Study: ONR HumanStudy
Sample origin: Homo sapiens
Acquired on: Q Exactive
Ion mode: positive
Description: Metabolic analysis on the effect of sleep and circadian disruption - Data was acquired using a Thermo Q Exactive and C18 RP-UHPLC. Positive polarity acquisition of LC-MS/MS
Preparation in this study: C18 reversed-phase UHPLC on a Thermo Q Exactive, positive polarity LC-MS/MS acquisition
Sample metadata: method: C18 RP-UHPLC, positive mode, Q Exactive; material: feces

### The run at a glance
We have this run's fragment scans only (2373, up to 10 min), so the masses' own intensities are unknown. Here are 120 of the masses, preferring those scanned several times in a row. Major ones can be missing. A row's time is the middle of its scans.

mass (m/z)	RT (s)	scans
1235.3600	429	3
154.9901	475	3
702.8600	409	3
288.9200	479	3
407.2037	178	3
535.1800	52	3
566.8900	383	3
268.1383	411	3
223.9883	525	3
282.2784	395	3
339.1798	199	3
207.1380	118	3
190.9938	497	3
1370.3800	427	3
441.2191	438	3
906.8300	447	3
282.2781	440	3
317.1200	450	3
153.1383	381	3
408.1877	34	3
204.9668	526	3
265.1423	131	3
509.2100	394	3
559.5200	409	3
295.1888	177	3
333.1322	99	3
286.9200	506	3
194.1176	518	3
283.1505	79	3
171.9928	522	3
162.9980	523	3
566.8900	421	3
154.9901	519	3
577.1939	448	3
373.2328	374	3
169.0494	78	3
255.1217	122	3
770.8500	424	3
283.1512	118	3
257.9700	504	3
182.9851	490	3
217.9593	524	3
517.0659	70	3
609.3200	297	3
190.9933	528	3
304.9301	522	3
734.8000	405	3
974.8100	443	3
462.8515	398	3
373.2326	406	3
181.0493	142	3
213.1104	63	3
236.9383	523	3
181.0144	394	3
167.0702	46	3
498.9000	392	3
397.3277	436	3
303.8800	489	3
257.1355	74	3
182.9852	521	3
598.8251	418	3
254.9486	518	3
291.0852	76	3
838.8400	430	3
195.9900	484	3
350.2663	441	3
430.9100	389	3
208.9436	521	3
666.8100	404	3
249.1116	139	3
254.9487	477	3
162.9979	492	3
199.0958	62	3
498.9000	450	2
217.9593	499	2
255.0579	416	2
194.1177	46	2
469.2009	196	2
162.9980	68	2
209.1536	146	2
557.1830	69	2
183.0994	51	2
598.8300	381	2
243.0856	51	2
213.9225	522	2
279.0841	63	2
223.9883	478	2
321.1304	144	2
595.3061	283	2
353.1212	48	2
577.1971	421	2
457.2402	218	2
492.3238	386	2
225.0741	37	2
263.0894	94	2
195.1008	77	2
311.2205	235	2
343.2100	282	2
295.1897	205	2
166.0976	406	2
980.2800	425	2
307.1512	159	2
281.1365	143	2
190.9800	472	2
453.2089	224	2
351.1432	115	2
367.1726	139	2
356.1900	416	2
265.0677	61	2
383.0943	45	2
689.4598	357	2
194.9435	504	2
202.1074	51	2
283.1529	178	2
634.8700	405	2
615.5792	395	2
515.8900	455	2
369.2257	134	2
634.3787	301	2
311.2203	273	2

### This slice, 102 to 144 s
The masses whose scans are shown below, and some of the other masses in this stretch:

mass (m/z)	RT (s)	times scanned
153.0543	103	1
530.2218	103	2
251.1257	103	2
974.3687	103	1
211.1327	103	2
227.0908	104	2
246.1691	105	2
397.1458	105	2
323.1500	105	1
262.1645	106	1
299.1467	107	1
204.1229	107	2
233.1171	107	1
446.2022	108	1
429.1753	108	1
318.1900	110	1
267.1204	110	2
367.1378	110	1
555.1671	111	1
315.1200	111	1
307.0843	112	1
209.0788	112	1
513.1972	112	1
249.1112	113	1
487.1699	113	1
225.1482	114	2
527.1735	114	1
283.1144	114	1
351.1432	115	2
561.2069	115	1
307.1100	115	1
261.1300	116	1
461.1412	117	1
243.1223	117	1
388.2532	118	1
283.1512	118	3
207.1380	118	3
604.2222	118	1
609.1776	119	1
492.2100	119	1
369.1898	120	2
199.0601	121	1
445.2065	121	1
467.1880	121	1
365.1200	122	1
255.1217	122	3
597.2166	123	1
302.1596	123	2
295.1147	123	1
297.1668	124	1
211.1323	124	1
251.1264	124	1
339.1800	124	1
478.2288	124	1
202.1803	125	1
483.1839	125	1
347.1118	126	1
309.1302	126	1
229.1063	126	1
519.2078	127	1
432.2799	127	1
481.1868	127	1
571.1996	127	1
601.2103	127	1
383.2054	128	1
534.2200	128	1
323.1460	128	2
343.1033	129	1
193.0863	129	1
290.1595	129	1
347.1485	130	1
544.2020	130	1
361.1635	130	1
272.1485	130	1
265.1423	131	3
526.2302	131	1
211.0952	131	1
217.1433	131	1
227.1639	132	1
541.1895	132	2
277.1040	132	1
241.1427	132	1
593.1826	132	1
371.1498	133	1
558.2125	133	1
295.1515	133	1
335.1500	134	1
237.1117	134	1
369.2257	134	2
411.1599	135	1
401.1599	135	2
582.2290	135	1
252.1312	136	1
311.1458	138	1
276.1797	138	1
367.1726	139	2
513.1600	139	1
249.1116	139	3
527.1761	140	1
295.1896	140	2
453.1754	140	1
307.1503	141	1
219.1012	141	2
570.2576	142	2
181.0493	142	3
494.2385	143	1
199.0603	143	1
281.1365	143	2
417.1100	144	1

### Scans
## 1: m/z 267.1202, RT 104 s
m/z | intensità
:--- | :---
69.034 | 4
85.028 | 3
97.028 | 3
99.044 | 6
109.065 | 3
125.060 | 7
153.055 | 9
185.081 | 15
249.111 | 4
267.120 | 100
Ion C12H20NaO5+, likely [M+Na]+ of C12H20O5; structure open. This scan alone may not settle the call.
Annotated peaks:
69.034 C4H5O+
85.028 C4H5O2+
97.028 C5H5O2+
99.044 C5H7O2+
109.065 C7H9O+
125.060 C7H9O2+
153.055 C8H9O3+
185.081 C9H13O4+ (loss of C3H7NaO)
249.111 C12H18NaO4+ (loss of H2O)
267.120 C12H20NaO5+ precursor

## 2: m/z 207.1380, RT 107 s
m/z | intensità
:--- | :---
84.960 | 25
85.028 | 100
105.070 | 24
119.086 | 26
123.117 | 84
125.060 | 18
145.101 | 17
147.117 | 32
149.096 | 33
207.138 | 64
Ion C13H19O2+, likely [M+H]+ of C13H18O2; structure open.
Annotated peaks:
85.028 C4H5O2+
105.070 C8H9+
119.086 C9H11+ (loss of C4H8O2)
123.117 C9H15+ (loss of C4H4O2)
125.060 C7H9O2+ (loss of C6H10)
145.101 C11H13+ (loss of C2H6O2)
147.117 C11H15+ (loss of C2H4O2)
149.096 C10H13O+ (loss of C3H6O)
207.138 C13H19O2+ precursor

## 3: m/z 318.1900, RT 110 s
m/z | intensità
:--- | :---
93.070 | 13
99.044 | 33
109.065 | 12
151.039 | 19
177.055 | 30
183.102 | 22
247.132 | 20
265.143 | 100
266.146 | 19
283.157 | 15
Reads as calcium adduct ion (CaC15H34O2S+).

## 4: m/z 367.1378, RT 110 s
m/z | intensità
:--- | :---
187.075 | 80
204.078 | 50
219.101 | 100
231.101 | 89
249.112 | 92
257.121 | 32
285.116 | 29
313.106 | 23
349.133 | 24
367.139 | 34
Ion C18H23O8+, likely [M+H]+ of C18H22O8; structure open.
Annotated peaks:
187.075 C12H11O2+
219.101 C13H15O3+
231.101 C14H15O3+
249.112 C14H17O4+
313.106 C18H17O5+ (loss of 3 H2O)
367.139 C18H23O8+ precursor

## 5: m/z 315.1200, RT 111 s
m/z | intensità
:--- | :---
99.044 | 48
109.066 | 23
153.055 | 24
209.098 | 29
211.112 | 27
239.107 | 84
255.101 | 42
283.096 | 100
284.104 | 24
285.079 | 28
Neutral losses: CH4O to 283.096, C2H4O2 to 255.101. Small ions: 109.066 C7H9O+.

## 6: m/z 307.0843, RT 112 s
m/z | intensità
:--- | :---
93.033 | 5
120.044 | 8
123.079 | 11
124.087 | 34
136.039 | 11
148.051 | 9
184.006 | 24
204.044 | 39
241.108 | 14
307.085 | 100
Likely Cc1cc(C)nc(NS(=O)(=O)c2ccc(NC=O)cc2)n1 (C13H14N4O3S, [M+H]+).
Annotated peaks:
93.033 C6H5O+
120.044 C7H6NO+ from *c1ccc(NC=O)cc1
124.087 C6H10N3+ from *Nc1nc(C)cc(C)n1
136.039 C7H6NO2+
148.051 C7H6N3O+
184.006 C7H6NO3S+ from *S(=O)(=O)c1ccc(NC=O)cc1
204.044 C6H10N3O3S+
241.108 C13H13N4O+ (loss of H2O2S)
307.085 C13H15N4O3S+ precursor
Candidates for C13H14N4O3S [M+H]+, with the chance of each:
Cc1cc(C)nc(NS(=O)(=O)c2ccc(NC=O)cc2)n1 (72%)
none of these (28%)

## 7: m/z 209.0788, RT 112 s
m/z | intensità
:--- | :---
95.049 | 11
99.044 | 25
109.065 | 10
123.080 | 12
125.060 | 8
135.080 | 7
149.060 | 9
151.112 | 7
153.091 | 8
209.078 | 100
Formula candidates: C11H13O4+ 0.20.

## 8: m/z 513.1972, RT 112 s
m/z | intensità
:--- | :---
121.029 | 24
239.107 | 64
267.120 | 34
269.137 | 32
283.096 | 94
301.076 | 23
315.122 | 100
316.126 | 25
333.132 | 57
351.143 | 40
Best ion formula, uncertain: C24H33O12+.
Annotated peaks:
121.029 C7H5O2+
239.107 C16H15O2+
269.137 C14H21O5+
301.076 C9H17O11+
315.122 C18H19O5+
333.132 C18H21O6+
351.143 C18H23O7+

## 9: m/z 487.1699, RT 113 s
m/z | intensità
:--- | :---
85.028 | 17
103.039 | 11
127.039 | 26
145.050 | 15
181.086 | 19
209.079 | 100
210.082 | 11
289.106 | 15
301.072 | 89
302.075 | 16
Small ions: 103.039 C4H7O3+, 85.028 C4H5O2+.

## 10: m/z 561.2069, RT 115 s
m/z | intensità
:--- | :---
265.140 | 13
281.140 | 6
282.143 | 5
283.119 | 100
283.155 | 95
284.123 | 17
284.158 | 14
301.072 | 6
Formula candidates: C27H33N2O11+ 0.08.

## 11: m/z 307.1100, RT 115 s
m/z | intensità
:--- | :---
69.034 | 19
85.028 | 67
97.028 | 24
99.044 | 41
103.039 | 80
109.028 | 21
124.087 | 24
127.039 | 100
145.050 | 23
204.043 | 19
Small ions: 103.039 C4H7O3+, 85.028 C4H5O2+.

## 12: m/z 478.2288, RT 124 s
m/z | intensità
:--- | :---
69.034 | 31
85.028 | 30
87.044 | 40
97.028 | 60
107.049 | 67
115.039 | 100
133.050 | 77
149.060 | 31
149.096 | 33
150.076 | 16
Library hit: CC(CCc1ccc(O)cc1)OC1OC(COC2OCC(O)(CO)C2O)C(O)C(O)C1O; C21H32O11; [M+NH4]+. Stereochemistry is not determined.
Annotated peaks:
69.034 C4H5O+
85.028 C4H5O2+
87.044 C4H7O2+
97.028 C5H5O2+
107.049 C7H7O+
115.039 C5H7O3+
133.050 C5H9O4+
149.060 C9H9O2+
149.096 C10H13O+
150.076 C5H12NO4+

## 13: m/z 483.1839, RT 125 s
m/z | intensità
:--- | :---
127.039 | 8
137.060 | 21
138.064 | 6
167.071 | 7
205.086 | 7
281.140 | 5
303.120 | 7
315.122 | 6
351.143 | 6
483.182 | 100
Comes out with scan 12, and the two masses fit one molecule, C21H32O11, as [M+NH4]+ there and [M+Na]+ here. From this scan alone: The ion is C23H31O11+. This ion alone may not settle the call.
Annotated peaks:
127.039 C6H7O3+
137.060 C8H9O2+
167.071 C9H11O3+
205.086 C12H13O3+
281.140 C15H21O5+
303.120 C17H19O5+
315.122 C18H19O5+
351.143 C18H23O7+
483.182 C23H31O11+ precursor

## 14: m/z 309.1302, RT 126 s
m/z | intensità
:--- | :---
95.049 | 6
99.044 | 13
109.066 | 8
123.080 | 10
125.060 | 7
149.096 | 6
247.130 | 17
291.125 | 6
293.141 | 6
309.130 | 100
Ion C14H22NaO6+, likely [M+Na]+ of C14H22O6; structure open.
Annotated peaks:
95.049 C6H7O+
99.044 C5H7O2+
109.066 C7H9O+
125.060 C7H9O2+
149.096 C10H13O+
247.130 C13H20NaO3+ (loss of CH2O3)
309.130 C14H22NaO6+ precursor

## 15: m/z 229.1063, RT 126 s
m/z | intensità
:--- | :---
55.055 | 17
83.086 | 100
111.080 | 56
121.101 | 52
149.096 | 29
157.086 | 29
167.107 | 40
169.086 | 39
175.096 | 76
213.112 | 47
The ion is C11H17O5+.
Annotated peaks:
55.055 C4H7+
83.086 C6H11+
111.080 C7H11O+
149.096 C10H13O+ (loss of CH4O4)
157.086 C8H13O3+ (loss of C3H4O2)
167.107 C10H15O2+ (loss of CH2O3)
169.086 C9H13O3+ (loss of C2H4O2)
175.096 C8H15O4+ (loss of C3H2O)

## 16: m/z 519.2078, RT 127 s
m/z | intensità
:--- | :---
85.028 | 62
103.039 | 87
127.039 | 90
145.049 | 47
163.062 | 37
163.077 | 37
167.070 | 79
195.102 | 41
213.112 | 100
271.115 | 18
Ion C23H35O13+, likely [M+H]+ of C23H34O13; structure open.
Annotated peaks:
85.028 C4H5O2+
103.039 C4H7O3+
127.039 C6H7O3+
145.049 C6H9O4+
167.070 C9H11O3+
195.102 C11H15O3+
213.112 C11H17O4+
271.115 C13H19O6+

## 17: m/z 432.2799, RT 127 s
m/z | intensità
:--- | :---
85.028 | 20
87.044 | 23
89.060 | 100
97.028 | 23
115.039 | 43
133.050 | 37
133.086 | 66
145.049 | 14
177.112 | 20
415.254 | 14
[M+NH4]+ of C18H38O10; best candidate, uncertain: Nonaethylene glycol, OCCOCCOCCOCCOCCOCCOCCOCCOCCO. Class: Organooxygen compounds.
Annotated peaks:
85.028 C4H5O2+
87.044 C4H7O2+
89.060 C4H9O2+
97.028 C5H5O2+
115.039 C5H7O3+
133.050 C5H9O4+
133.086 C6H13O3+
145.049 C6H9O4+
177.112 C8H17O4+
415.254 C18H39O10+ (loss of NH3)
Candidates for C18H38O10 [M+NH4]+, with the chance of each:
Nonaethylene glycol, OCCOCCOCCOCCOCCOCCOCCOCCOCCO (67%)
none of these (33%)

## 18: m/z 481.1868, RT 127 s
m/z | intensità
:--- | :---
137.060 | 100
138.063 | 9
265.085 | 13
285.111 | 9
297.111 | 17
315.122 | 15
Best ion formula, uncertain: C27H29O8+.
Annotated peaks:
137.060 C8H9O2+
265.085 C17H13O3+
285.111 C17H17O4+
297.111 C18H17O4+
315.122 C18H19O5+

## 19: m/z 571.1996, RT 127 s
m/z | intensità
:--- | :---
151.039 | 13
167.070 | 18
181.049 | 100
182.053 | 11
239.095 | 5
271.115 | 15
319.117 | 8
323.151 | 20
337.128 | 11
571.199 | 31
Ion C26H35O14+, likely [M+H]+ of C26H34O14; structure open.
Annotated peaks:
151.039 C8H7O3+
167.070 C9H11O3+
181.049 C9H9O4+
271.115 C13H19O6+
319.117 C17H19O6+
323.151 C17H23O6+
337.128 C17H21O7+
571.199 C26H35O14+ precursor

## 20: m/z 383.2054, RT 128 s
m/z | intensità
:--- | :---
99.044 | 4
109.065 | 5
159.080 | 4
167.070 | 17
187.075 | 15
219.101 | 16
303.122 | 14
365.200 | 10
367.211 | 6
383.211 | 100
No annotation.

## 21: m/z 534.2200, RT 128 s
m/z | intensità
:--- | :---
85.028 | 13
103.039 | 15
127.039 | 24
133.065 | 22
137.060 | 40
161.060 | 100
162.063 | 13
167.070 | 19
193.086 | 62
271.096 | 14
Tentatively COc1cc(C=CCOC(=O)CC(C)(O)CC(=O)O)cc(OC)c1OC1OC(CO)C(O)C(O)C1O or a related isomer (C23H32O13, [M+NH4]+).
Annotated peaks:
85.028 C4H5O2+
103.039 C4H7O3+
127.039 C6H7O3+
133.065 C9H9O+
137.060 C8H9O2+
161.060 C10H9O2+
167.070 C9H11O3+
193.086 C11H13O3+
271.096 C16H15O4+

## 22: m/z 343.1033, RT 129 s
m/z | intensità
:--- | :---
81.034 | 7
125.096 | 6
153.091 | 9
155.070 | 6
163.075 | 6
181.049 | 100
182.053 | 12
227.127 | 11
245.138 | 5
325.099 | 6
Best ion formula, uncertain: C15H19O9+.
Annotated peaks:
81.034 C5H5O+
155.070 C8H11O3+
163.075 C10H11O2+
181.049 C9H9O4+
227.127 C12H19O4+

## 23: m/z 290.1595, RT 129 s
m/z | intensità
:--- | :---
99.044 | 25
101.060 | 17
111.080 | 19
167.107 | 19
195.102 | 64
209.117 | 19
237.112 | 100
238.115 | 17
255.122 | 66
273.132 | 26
Ion C13H24NO6+, likely [M+NH4]+ of C13H20O6; structure open.
Annotated peaks:
99.044 C5H7O2+
101.060 C5H9O2+
111.080 C7H11O+
167.107 C10H15O2+
195.102 C11H15O3+
209.117 C12H17O3+
237.112 C13H17O4+ (loss of 2 H2O + NH3)
255.122 C13H19O5+ (loss of H2O + NH3)
273.132 C13H21O6+ (loss of NH3)

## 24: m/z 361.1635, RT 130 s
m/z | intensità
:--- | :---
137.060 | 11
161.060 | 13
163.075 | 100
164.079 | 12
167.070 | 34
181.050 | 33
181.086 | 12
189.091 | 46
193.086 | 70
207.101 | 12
The ion is C20H25O6+. This scan alone may not settle the call.
Annotated peaks:
137.060 C8H9O2+
161.060 C10H9O2+
163.075 C10H11O2+
167.070 C9H11O3+
181.050 C9H9O4+
181.086 C10H13O3+
189.091 C12H13O2+
193.086 C11H13O3+
207.101 C12H15O3+

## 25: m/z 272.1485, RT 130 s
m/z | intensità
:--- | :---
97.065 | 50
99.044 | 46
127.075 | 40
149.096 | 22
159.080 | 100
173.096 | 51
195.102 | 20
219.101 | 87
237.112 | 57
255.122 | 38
Ion C13H22NO5+, likely [M+NH4]+ of C13H18O5; structure open.
Annotated peaks:
97.065 C6H9O+
99.044 C5H7O2+
127.075 C7H11O2+
149.096 C10H13O+
159.080 C11H11O+
173.096 C12H13O+
195.102 C11H15O3+ (loss of C2H7NO2)
219.101 C13H15O3+ (loss of 2 H2O + NH3)
237.112 C13H17O4+ (loss of H2O + NH3)
255.122 C13H19O5+ (loss of NH3)

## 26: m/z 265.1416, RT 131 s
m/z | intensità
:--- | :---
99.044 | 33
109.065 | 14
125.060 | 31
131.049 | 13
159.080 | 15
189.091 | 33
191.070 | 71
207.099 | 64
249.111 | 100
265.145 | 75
Best ion formula, uncertain: C15H21O4+.
Annotated peaks:
99.044 C5H7O2+
109.065 C7H9O+
125.060 C7H9O2+
131.049 C9H7O+
159.080 C11H11O+
189.091 C12H13O2+ (loss of C3H8O2)
191.070 C11H11O3+ (loss of C4H10O)
249.111 C14H17O4+ (loss of CH4)
265.145 C15H21O4+ precursor
Candidates for C15H20O4 [M+H]+, with the chance of each:
Michelenolide, C=C1C(=O)OC2C1CCC1(C)OC1CCC1(C)OC21 (20%)
11,13-Dehydroeriolin, C=C1C(=O)OC2CC3(C)OC3CCC3(C)OC3CC12 (8%)
Baileyin, C=C1C(=O)OC2CC(C)=CC(O)CC3(C)OC3CC12 (6%)
none of these (66%)

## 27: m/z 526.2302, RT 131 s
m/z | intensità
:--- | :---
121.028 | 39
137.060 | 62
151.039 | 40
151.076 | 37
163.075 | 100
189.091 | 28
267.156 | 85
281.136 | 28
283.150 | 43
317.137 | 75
Ion C25H36NO11+, likely [M+NH4]+ of C25H32O11; structure open.
Annotated peaks:
121.028 C7H5O2+
137.060 C8H9O2+
151.039 C8H7O3+
151.076 C9H11O2+
163.075 C10H11O2+
189.091 C12H13O2+
281.136 C15H21O5+
283.150 C22H19+
317.137 C18H21O5+
Candidates for C25H32O11 [M+NH4]+, with the chance of each:
4,7'-Epoxy-3'-methoxy-4',5,9,9'-lignanetetrol 9'-glucoside, COc1cc(C2Oc3c(O)cc(CCCO)cc3C2COC2OC(CO)C(O)C(O)C2O)ccc1O (7%)
COc1cc(CCCO)cc2c1OC(c1ccc(O)c(O)c1)C2COC1OC(CO)C(O)C(O)C1O (in silico) (4%)
COc1cc(C2Oc3cc(CCCO)c(OC4OC(CO)C(O)C(O)C4O)cc3C2CO)ccc1O (4%)
none of these (85%)

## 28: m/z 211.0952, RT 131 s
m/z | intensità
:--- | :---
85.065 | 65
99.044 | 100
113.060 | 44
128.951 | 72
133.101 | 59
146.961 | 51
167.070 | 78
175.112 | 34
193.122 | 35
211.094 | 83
Best ion formula, uncertain: C11H15O4+.
Annotated peaks:
85.065 C5H9O+
99.044 C5H7O2+
113.060 C6H9O2+ (loss of C5H6O2)
133.101 C10H13+ (loss of CH2O4)
167.070 C9H11O3+ (loss of C2H4O)
211.094 C11H15O4+ precursor

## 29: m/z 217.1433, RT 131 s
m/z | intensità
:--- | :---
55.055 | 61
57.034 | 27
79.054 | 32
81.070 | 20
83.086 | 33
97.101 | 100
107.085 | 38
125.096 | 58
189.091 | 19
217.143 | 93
A weak lead: MG 8:0;O, C11H22O5, [M+H-H2O]+.
Annotated peaks:
55.055 C4H7+
57.034 C3H5O+
79.054 C6H7+
81.070 C6H9+
83.086 C6H11+
97.101 C7H13+
107.085 C8H11+
217.143 C11H21O4+ precursor

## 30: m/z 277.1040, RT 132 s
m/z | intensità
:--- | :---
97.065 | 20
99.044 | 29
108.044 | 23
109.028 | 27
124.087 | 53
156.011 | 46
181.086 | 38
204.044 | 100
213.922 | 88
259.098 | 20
Comes out with scan 25, and together they fit one molecule, C13H18O5, as [M+NH4]+ there and [M+Na]+ here. Going by this scan only: No annotation.

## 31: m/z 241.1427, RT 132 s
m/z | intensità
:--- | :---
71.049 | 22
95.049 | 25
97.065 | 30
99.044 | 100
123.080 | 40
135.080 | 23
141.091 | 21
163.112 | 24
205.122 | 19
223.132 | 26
Ion C13H21O4+, likely [M+H]+ of C13H20O4; structure open.
Annotated peaks:
71.049 C4H7O+
95.049 C6H7O+
97.065 C6H9O+
99.044 C5H7O2+
141.091 C8H13O2+
163.112 C11H15O+ (loss of C2H6O3)
205.122 C13H17O2+ (loss of 2 H2O)
223.132 C13H19O3+ (loss of H2O)

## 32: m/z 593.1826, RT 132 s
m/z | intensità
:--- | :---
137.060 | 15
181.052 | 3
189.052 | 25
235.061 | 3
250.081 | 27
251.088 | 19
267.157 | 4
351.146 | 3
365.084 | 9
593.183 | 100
Ion C26H34NaO14+, likely [M+Na]+ of C26H34O14; structure open.
Annotated peaks:
137.060 C8H9O2+
189.052 C9H10NaO3+
235.061 C12H11O5+
351.146 C18H23O7+
593.183 C26H34NaO14+ precursor

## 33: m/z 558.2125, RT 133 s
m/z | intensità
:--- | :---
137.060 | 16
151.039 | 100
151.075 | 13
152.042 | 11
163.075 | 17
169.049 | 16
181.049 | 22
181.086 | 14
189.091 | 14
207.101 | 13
Formula candidates: C32H32NO8+ 0.15.

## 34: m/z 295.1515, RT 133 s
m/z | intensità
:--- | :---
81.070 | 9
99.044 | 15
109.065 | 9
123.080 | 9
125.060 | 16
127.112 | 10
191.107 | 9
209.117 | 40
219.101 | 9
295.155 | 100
Small ions: 81.070 C6H9+.

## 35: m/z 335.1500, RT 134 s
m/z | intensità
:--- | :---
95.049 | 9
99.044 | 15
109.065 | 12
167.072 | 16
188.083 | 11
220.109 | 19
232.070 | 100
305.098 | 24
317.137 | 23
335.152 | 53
Best ion formula, uncertain: C18H23O6+. The call may need more than this one scan.

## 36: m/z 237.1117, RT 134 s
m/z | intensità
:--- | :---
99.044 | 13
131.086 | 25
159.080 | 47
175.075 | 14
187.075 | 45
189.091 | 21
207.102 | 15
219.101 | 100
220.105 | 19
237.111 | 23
Comes out with scan 25, and the two masses fit one molecule, C13H18O5, as [M+NH4]+ there and [M+H-H2O]+ here. The ion is then C13H17O4+.
Annotated peaks:
99.044 C5H7O2+
131.086 C10H11+
159.080 C11H11O+ (loss of C2H6O3)
175.075 C11H11O2+ (loss of C2H6O2)
187.075 C12H11O2+
189.091 C12H13O2+ (loss of CH4O2)
207.102 C12H15O3+ (loss of CH2O)
219.101 C13H15O3+ (loss of H2O)
237.111 C13H17O4+ precursor

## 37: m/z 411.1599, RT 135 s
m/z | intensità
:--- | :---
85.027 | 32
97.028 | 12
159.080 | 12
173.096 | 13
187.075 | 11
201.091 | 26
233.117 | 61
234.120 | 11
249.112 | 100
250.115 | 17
The ion is C20H27O9+.
Annotated peaks:
85.027 C4H5O2+
97.028 C5H5O2+
159.080 C11H11O+
173.096 C12H13O+
187.075 C12H11O2+
201.091 C13H13O2+
233.117 C14H17O3+
249.112 C14H17O4+

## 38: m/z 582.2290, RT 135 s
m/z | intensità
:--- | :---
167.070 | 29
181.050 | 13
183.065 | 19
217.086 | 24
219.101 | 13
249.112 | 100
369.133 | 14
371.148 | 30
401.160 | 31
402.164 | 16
Neutral losses: C6H12O6 to 402.164.

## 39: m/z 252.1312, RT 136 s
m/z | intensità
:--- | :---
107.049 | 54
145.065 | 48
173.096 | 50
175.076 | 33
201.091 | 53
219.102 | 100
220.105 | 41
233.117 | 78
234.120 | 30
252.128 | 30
Unknown.

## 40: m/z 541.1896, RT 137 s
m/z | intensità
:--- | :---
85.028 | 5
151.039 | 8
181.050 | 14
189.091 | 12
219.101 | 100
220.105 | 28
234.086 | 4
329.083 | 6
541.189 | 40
Comes out with scan 16, and together they fit one molecule, C23H34O13, as [M+H]+ there and [M+Na]+ here. That would make the ion C23H34NaO13+.
Annotated peaks:
85.028 C4H5O2+
151.039 C8H7O3+
181.050 C9H9O4+
189.091 C12H13O2+
219.101 C13H15O3+
329.083 C12H18NaO9+
541.189 C23H34NaO13+ precursor

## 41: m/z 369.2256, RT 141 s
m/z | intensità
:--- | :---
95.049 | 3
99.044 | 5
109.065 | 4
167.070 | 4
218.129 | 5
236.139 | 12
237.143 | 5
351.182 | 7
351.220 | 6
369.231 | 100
Unassigned.

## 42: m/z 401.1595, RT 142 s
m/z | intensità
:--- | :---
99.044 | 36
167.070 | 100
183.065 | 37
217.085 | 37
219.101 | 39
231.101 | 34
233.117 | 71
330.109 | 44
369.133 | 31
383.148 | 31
Neutral losses: H2O to 383.148, CH4O to 369.133. Formula candidates: C22H25O7+ 0.89. Under C22H25O7+: fragments: 383.148 C22H23O6+, 369.133 C21H21O6+, 233.117 C14H17O3+, 231.101 C14H15O3+, 219.101 C13H15O3+, 217.085 C13H13O3+, 183.065 C9H11O4+, 167.070 C9H11O3+, 99.044 C5H7O2+.

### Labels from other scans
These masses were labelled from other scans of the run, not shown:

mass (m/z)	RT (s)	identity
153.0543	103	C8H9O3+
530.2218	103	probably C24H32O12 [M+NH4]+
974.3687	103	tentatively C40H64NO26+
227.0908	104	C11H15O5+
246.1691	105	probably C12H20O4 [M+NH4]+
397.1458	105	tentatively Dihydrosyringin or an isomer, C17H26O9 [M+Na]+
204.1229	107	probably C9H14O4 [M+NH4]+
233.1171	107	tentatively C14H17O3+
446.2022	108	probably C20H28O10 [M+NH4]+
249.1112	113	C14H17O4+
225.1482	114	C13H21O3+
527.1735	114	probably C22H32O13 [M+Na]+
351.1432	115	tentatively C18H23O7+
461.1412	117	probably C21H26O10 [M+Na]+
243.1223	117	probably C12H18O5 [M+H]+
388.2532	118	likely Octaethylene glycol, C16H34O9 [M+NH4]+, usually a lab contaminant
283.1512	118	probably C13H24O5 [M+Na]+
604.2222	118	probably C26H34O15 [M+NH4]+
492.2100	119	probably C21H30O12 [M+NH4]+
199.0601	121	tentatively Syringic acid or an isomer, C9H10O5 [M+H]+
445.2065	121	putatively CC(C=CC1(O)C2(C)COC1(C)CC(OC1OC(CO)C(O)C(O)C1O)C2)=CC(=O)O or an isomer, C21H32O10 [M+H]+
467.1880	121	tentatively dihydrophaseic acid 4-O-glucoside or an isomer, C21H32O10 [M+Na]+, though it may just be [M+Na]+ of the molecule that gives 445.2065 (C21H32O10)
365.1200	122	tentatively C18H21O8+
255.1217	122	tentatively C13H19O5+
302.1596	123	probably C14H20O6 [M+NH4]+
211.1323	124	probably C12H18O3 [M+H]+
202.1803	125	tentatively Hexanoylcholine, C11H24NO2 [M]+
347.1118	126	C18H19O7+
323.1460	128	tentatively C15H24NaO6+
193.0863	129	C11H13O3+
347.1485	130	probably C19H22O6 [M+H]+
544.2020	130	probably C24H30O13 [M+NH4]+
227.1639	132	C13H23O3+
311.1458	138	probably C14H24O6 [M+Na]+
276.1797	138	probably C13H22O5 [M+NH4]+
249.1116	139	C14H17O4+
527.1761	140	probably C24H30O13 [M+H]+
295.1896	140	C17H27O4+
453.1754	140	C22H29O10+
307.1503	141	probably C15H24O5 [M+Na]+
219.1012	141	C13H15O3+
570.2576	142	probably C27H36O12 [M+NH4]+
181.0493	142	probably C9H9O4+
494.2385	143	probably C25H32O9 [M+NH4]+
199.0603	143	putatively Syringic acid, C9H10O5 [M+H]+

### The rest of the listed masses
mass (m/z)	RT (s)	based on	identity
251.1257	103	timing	probably [M+Na]+ of the molecule that gives 246.1691 (C12H20O4)
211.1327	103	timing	probably [M+H-H2O]+ of the molecule that gives 246.1691 (C12H20O4)
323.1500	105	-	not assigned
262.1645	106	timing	probably [M+NH4]+ of the molecule that gives 267.1204 (C12H20O5)
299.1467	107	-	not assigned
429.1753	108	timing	probably [M+H]+ of the molecule that gives 446.2022 (C20H28O10)
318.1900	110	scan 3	probably a calcium adduct ion
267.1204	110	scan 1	probably C12H20O5 [M+Na]+
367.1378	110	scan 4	probably C18H22O8 [M+H]+
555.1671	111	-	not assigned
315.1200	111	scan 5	not assigned
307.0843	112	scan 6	likely Cc1cc(C)nc(NS(=O)(=O)c2ccc(NC=O)cc2)n1, C13H14N4O3S [M+H]+
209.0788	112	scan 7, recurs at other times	not assigned (perhaps background, or a peak's tail)
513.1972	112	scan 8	tentatively C24H33O12+
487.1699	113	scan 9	not assigned
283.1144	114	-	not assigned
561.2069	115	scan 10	not assigned
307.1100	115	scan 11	not assigned
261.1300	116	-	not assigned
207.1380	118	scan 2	probably C13H18O2 [M+H]+
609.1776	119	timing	probably [M+Na]+ of the molecule that gives 604.2222 (C26H34O15)
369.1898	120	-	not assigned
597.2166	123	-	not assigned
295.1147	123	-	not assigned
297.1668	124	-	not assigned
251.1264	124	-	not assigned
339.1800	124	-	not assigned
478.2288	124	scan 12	putatively CC(CCc1ccc(O)cc1)OC1OC(COC2OCC(O)(CO)C2O)C(O)C(O)C1O or an isomer, C21H32O11 [M+NH4]+
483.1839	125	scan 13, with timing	probably C23H31O11+, though it may just be [M+Na]+ of the molecule that gives 478.2288 (C21H32O11)
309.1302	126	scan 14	probably C14H22O6 [M+Na]+
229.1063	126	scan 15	C11H17O5+
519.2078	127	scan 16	probably C23H34O13 [M+H]+
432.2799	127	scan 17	tentatively Nonaethylene glycol, C18H38O10 [M+NH4]+, usually a lab contaminant
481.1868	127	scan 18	tentatively C27H29O8+
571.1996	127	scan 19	probably C26H34O14 [M+H]+
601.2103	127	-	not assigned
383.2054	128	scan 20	not assigned
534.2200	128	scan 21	tentatively COc1cc(C=CCOC(=O)CC(C)(O)CC(=O)O)cc(OC)c1OC1OC(CO)C(O)C(O)C1O or an isomer, C23H32O13 [M+NH4]+
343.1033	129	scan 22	tentatively C15H19O9+
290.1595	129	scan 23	probably C13H20O6 [M+NH4]+
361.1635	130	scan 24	probably C20H25O6+
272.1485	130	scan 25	probably C13H18O5 [M+NH4]+
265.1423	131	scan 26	tentatively C15H21O4+
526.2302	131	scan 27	probably C25H32O11 [M+NH4]+
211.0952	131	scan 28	tentatively C11H15O4+
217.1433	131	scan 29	tentatively MG 8:0;O, C11H22O5 [M+H-H2O]+
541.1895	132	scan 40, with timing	probably [M+Na]+ of the molecule that gives 519.2078 (C23H34O13)
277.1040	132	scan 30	not assigned
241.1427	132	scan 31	probably C13H20O4 [M+H]+
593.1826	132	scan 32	probably C26H34O14 [M+Na]+
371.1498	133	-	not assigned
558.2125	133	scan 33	not assigned
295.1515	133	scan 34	not assigned
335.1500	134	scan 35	tentatively C18H23O6+
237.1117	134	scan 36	C13H17O4+
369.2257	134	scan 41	not assigned
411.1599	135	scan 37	C20H27O9+
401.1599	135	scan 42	not assigned
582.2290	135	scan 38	not assigned
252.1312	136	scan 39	not assigned
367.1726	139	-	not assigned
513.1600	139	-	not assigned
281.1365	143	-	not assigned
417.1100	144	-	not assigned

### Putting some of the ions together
- At 105 s, 3 masses probably come from one molecule, C12H20O4: 246.1691 [M+NH4]+, 251.1257 [M+Na]+ and 211.1327 [M+H-H2O]+.
- At 108 s, 2 masses probably come from one molecule, C20H28O10: 446.2022 [M+NH4]+ and 429.1753 [M+H]+.
- At 110 s, 2 masses probably come from one molecule, C12H20O5: 267.1204 [M+Na]+ and 262.1645 [M+NH4]+.
- At 118 s, 2 masses probably come from one molecule, C26H34O15: 604.2222 [M+NH4]+ and 609.1776 [M+Na]+.
- At 127 s, 2 masses probably come from one molecule, C23H34O13: 519.2078 [M+H]+ and 541.1895 [M+Na]+.